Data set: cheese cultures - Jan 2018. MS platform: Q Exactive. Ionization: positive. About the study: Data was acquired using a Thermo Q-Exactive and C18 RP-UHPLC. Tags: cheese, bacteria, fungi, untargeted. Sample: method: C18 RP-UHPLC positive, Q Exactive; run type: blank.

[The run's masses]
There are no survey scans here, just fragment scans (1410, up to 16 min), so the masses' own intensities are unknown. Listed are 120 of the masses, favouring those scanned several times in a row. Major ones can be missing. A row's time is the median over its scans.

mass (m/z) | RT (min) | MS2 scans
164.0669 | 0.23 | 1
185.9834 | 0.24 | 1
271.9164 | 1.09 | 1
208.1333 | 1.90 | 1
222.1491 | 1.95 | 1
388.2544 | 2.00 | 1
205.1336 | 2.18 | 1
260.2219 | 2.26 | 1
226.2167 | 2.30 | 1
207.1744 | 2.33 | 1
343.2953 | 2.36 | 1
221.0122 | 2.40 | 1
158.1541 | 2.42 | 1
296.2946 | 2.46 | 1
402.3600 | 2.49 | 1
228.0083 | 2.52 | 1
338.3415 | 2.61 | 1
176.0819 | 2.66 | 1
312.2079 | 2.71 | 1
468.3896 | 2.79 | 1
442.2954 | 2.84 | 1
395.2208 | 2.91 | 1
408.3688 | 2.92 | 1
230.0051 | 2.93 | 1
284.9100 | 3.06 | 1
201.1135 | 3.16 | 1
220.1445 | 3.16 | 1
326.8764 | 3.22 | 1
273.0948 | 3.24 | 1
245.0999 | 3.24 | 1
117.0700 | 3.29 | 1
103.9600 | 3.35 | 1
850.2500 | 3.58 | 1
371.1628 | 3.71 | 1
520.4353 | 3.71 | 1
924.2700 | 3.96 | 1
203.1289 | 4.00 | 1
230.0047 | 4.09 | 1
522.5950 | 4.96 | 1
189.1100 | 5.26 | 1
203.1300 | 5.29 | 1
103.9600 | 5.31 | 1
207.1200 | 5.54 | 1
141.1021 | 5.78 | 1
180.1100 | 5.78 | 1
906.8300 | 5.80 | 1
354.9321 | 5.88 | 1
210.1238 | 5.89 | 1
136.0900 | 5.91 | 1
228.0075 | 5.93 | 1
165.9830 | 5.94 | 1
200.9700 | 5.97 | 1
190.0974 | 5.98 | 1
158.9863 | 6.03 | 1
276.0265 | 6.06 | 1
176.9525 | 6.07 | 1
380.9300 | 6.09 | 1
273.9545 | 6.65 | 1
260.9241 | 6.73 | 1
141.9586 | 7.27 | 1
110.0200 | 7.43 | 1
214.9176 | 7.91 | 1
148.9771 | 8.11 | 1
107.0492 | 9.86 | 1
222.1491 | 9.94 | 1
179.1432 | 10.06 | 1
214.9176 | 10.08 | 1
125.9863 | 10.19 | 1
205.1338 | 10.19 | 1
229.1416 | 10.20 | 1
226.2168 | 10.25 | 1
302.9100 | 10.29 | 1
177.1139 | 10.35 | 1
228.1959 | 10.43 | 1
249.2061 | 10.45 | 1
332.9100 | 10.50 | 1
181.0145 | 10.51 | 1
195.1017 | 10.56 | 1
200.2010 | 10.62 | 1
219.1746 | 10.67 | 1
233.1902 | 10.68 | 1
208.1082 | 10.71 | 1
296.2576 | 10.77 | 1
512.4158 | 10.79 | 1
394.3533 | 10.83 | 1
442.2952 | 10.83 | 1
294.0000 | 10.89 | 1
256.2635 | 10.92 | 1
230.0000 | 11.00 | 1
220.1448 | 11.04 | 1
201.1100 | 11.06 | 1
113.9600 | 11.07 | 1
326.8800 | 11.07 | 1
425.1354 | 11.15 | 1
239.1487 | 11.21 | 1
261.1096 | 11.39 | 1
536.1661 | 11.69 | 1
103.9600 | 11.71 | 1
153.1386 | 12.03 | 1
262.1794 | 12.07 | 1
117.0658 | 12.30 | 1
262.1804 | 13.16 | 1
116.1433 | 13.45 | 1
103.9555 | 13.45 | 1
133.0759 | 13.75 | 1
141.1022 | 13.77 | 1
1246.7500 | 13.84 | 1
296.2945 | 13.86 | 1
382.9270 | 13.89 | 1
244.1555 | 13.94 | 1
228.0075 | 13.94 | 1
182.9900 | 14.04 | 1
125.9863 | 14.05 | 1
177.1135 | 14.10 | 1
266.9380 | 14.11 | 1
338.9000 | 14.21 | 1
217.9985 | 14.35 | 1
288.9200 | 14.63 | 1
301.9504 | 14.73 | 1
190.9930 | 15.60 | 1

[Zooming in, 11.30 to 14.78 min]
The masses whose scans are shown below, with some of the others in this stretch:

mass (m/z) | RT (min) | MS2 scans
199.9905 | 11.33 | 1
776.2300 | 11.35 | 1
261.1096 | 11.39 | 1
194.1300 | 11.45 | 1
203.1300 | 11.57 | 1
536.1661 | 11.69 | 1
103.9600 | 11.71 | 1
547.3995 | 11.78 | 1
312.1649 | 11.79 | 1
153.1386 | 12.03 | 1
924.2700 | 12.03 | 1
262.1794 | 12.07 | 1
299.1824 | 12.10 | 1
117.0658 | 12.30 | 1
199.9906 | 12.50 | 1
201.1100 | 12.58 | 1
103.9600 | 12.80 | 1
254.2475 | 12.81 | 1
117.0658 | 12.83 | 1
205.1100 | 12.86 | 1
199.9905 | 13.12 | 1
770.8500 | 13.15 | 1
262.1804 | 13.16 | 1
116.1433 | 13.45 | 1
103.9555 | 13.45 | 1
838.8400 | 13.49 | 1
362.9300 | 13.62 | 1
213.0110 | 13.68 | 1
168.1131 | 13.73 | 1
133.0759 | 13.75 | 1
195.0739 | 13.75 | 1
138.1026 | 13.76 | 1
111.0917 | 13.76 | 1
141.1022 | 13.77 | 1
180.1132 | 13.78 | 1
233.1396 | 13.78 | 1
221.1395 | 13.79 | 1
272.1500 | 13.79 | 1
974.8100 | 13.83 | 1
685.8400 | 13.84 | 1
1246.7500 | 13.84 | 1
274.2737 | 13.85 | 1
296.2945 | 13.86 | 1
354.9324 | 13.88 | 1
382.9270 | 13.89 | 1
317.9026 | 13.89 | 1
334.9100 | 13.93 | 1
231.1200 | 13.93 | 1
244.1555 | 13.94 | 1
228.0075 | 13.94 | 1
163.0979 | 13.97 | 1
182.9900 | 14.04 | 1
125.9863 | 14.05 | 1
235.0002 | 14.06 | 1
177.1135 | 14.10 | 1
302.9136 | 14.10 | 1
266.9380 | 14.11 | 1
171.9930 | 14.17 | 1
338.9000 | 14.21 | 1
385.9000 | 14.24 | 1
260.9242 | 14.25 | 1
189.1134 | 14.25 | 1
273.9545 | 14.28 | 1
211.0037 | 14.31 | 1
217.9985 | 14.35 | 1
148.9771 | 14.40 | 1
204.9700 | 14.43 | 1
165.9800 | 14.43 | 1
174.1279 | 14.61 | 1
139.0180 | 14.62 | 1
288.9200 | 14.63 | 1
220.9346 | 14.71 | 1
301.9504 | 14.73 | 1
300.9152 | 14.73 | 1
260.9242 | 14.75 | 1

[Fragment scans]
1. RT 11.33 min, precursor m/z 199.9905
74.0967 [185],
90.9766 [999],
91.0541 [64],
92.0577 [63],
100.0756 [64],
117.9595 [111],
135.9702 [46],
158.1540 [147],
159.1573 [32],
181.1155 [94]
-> Likely inorganic or metal-containing ion.

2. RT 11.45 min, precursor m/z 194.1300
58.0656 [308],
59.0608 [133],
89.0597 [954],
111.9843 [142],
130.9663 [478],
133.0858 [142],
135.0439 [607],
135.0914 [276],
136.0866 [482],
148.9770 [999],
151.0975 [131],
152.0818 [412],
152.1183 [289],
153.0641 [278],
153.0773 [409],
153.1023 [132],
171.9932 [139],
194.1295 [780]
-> Precursor loses C2H2O to 152.1183.

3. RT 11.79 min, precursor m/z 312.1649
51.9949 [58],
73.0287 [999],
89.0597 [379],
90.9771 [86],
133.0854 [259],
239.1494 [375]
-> Ion C12H26NO8+, likely [M+NH4]+ of C12H22O8; structure open.
Fragment ions: m/z 73.0287 C3H5O2+; m/z 89.0597 C4H9O2+; m/z 133.0854 C6H13O3+; m/z 239.1494 C10H23O6+ (C2H3NO2 lost)
Candidates for C12H22O8 [M+NH4]+, with the chance of each: O=COCCOCCOCCOCCOCCOC=O (in silico) 0.18; other 0.82

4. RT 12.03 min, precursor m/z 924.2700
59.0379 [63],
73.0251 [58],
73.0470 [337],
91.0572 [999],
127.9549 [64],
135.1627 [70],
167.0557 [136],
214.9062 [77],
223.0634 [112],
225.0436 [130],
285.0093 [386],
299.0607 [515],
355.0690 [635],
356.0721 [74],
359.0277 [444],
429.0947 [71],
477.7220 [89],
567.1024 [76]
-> Likely siloxane background ion.

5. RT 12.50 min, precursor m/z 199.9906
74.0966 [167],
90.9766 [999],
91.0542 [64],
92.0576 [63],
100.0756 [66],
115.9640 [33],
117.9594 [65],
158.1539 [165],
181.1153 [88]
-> Likely inorganic or metal-containing ion.

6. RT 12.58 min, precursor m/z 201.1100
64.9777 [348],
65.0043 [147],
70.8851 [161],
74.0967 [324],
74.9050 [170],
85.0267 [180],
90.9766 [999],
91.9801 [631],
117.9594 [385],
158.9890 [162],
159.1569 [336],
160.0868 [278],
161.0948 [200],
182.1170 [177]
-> No confident match or formula.

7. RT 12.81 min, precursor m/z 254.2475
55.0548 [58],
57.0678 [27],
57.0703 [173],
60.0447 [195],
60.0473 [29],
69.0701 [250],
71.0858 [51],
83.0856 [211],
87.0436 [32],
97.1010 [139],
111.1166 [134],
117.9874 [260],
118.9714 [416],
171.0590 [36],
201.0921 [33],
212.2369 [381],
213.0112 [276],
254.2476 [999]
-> The ion is C16H32NO+.
Fragment ions: m/z 55.0548 C4H7+; m/z 57.0703 C4H9+; m/z 60.0447 C2H6NO+; m/z 69.0701 C5H9+; m/z 71.0858 C5H11+; m/z 83.0856 C6H11+; m/z 97.1010 C7H13+; m/z 111.1166 C8H15+; m/z 212.2369 C14H30N+ (C2H2O lost); m/z 254.2476 precursor
Candidates, with the chance of each: N-(3-hydroxytetradecan-2-yl)acetamide, CCCCCCCCCCCC(O)C(C)NC(C)=O as [M+H-H2O]+ 0.24; N-[(Z)-tetradec-9-enyl]acetamide, CCCCC=CCCCCCCCCNC(C)=O as [M+H]+ 0.15; other 0.61

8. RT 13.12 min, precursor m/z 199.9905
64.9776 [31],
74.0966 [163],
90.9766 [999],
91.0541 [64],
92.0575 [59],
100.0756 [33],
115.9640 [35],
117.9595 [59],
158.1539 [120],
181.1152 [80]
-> Likely inorganic or metal-containing ion.

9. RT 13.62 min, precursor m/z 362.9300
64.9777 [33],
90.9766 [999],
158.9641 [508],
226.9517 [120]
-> Likely salt cluster ion.

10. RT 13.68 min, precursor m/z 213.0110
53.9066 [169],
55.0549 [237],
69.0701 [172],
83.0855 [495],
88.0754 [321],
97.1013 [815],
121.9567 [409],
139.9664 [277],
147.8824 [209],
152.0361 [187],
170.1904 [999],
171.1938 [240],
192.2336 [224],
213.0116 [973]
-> No annotation.

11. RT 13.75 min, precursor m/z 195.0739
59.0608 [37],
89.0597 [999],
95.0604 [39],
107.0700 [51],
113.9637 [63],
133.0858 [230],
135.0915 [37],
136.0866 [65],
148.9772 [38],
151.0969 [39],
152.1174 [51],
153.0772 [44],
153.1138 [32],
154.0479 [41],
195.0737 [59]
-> Best ion formula, uncertain: C7H12N2NaO3+. Another ion of the same compound would help confirm this.
Fragment ions: m/z 89.0597 C4H9O2+; m/z 107.0700 C4H11O3+ (C3HN2Na lost); m/z 154.0479 C5H9NNaO3+ (C2H3N lost); m/z 195.0737 precursor

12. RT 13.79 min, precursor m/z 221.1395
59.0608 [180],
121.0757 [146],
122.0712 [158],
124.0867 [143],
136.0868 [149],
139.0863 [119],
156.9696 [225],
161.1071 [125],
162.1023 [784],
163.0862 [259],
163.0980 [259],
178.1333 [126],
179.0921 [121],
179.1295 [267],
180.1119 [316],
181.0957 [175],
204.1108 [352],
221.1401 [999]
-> Best ion formula, uncertain: C11H17N4O+.
Fragment ions: m/z 59.0608 C2H7N2+; m/z 121.0757 C7H9N2+; m/z 122.0712 C6H8N3+ (C5H9NO lost); m/z 124.0867 C6H10N3+ (C5H7NO lost); m/z 136.0868 C7H10N3+ (C4H7NO lost); m/z 139.0863 C7H11N2O+ (C4H6N2 lost); m/z 161.1071 C10H13N2+ (CH4N2O lost); m/z 162.1023 C9H12N3+ (C2H5NO lost); m/z 163.0862 C9H11N2O+ (C2H6N2 lost); m/z 163.0980 C8H11N4+ (C3H6O lost); m/z 178.1333 C10H16N3+ (HNCO lost); m/z 179.0921 C8H11N4O+ (C3H6 lost); m/z 179.1295 C9H15N4+ (C2H2O lost); m/z 221.1401 precursor

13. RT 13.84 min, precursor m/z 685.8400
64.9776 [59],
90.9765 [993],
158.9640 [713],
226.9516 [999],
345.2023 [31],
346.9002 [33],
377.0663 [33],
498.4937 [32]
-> Likely inorganic or metal-containing ion.

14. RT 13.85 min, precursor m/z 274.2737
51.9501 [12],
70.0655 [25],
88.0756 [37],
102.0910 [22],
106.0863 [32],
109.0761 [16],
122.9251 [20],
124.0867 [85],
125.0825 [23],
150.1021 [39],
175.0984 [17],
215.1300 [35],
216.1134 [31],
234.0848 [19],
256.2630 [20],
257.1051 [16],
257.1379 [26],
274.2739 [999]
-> The ion is C16H36NO2+.

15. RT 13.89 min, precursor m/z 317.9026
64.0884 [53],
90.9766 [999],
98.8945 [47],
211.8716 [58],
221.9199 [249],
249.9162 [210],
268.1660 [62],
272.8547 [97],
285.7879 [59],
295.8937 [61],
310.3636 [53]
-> Likely inorganic or metal-containing ion.

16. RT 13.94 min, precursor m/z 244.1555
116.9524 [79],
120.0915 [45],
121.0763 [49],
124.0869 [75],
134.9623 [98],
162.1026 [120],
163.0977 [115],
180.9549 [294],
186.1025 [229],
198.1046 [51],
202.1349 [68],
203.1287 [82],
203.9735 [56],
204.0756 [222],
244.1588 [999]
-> Unknown.

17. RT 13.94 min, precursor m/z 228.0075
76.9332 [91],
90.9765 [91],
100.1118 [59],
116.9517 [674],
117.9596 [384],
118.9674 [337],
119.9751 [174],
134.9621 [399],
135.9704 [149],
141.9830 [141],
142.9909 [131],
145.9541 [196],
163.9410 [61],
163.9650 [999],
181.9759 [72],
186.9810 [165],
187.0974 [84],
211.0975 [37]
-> Likely inorganic or metal-containing ion.

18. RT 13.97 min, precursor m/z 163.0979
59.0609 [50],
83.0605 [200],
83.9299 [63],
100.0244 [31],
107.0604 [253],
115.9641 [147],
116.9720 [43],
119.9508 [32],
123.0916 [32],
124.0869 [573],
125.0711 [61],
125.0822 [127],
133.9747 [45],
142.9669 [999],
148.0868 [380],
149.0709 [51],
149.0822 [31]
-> Best ion formula, uncertain: C8H11N4+. The call may need more than this one scan.

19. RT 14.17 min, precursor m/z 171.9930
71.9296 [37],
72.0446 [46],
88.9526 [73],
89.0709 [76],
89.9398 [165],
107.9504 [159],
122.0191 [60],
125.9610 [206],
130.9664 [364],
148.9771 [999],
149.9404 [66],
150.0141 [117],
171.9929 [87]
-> Likely inorganic or metal-containing ion.

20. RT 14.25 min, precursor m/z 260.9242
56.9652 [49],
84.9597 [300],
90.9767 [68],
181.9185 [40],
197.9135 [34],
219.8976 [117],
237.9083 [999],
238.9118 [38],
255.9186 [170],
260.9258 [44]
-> Likely inorganic or metal-containing ion.

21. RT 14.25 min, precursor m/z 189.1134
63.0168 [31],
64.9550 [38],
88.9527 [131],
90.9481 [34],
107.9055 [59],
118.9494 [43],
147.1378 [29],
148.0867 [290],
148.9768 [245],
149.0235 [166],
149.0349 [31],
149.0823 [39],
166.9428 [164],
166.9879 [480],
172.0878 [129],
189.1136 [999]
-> The ion is C10H13N4+. This scan alone may not settle the call.

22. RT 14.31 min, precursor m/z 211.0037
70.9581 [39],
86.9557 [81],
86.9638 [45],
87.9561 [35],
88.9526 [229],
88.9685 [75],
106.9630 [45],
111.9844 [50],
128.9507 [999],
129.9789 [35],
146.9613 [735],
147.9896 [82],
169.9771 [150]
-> Likely inorganic or metal-containing ion.

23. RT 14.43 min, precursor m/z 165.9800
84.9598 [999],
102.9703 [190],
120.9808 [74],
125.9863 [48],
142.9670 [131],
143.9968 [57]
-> Likely inorganic or metal-containing ion.

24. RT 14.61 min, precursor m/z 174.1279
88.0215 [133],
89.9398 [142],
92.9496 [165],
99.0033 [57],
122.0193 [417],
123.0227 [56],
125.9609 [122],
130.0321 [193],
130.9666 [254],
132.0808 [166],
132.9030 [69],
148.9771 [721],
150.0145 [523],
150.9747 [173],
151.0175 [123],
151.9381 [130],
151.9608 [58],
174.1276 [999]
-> Best ion formula, uncertain: C12H16N+. Some main peaks are unassigned, so the spectrum may be mixed.

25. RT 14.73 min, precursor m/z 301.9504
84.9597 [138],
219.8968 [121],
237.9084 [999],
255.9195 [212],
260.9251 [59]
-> Likely inorganic or metal-containing ion.

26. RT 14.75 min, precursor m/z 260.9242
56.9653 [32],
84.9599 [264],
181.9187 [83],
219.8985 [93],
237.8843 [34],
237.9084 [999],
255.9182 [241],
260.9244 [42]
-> Likely inorganic or metal-containing ion.

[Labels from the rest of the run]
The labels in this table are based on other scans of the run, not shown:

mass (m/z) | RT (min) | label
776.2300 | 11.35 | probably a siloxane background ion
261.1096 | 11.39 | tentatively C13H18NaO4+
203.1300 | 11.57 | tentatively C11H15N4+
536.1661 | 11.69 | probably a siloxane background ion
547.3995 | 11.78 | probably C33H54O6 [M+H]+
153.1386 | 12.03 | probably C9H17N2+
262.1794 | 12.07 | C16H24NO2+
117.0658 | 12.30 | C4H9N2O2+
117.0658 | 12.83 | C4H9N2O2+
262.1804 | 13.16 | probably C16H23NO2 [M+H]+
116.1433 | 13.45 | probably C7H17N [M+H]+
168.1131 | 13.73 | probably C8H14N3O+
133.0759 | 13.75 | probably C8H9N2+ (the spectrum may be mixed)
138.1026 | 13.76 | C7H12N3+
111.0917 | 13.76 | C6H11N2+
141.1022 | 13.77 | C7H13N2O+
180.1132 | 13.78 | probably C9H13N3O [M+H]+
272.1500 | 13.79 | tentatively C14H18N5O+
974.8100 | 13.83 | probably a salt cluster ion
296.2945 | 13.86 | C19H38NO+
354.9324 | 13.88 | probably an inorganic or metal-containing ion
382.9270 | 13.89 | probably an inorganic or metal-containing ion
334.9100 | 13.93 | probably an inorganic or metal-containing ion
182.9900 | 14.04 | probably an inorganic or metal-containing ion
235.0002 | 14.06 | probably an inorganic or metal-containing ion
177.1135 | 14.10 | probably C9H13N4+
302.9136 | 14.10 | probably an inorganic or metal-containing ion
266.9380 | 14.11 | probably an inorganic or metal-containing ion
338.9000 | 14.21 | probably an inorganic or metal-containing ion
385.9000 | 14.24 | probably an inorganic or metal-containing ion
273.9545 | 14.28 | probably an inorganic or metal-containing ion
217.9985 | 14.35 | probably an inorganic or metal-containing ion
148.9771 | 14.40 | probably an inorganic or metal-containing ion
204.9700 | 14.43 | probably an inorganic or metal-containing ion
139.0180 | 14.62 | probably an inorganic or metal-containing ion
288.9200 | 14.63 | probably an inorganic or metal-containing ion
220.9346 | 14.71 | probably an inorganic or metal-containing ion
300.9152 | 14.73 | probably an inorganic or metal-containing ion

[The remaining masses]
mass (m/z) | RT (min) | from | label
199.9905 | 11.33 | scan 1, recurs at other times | probably an inorganic or metal-containing ion (perhaps background, or a peak's tail)
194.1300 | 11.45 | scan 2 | not assigned
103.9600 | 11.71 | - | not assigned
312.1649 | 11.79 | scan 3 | probably C12H22O8 [M+NH4]+
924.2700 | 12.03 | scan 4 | probably a siloxane background ion
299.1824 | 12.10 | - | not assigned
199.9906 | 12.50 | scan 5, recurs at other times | probably an inorganic or metal-containing ion (perhaps background, or a peak's tail)
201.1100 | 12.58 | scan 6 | not assigned
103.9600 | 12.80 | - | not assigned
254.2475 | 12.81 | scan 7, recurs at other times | C16H32NO+ (perhaps background, or a peak's tail)
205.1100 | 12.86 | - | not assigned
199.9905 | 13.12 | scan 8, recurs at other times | probably an inorganic or metal-containing ion (perhaps background, or a peak's tail)
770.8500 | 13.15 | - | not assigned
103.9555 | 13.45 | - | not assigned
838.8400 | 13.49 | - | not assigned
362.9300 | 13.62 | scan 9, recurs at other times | probably a salt cluster ion (perhaps background, or a peak's tail)
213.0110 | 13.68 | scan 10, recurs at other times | not assigned (perhaps background, or a peak's tail)
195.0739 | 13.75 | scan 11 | tentatively C7H12N2NaO3+
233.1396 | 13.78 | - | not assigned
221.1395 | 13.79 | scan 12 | tentatively C11H17N4O+
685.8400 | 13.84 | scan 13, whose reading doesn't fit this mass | not assigned
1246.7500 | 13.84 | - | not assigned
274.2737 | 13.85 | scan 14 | probably C16H36NO2+
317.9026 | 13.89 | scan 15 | probably an inorganic or metal-containing ion
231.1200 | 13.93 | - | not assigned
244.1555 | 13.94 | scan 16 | not assigned
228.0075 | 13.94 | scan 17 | probably an inorganic or metal-containing ion
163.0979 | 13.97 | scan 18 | tentatively C8H11N4+
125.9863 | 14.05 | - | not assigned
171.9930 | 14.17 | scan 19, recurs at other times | probably an inorganic or metal-containing ion (perhaps background, or a peak's tail)
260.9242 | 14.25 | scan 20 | probably an inorganic or metal-containing ion
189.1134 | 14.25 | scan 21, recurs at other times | probably C10H13N4+ (perhaps background, or a peak's tail)
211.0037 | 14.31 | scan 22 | probably an inorganic or metal-containing ion
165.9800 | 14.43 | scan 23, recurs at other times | probably an inorganic or metal-containing ion (perhaps background, or a peak's tail)
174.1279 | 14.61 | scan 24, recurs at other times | tentatively C12H16N+ (the spectrum may be mixed) (perhaps background, or a peak's tail)
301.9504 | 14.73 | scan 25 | probably an inorganic or metal-containing ion
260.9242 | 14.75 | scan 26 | probably an inorganic or metal-containing ion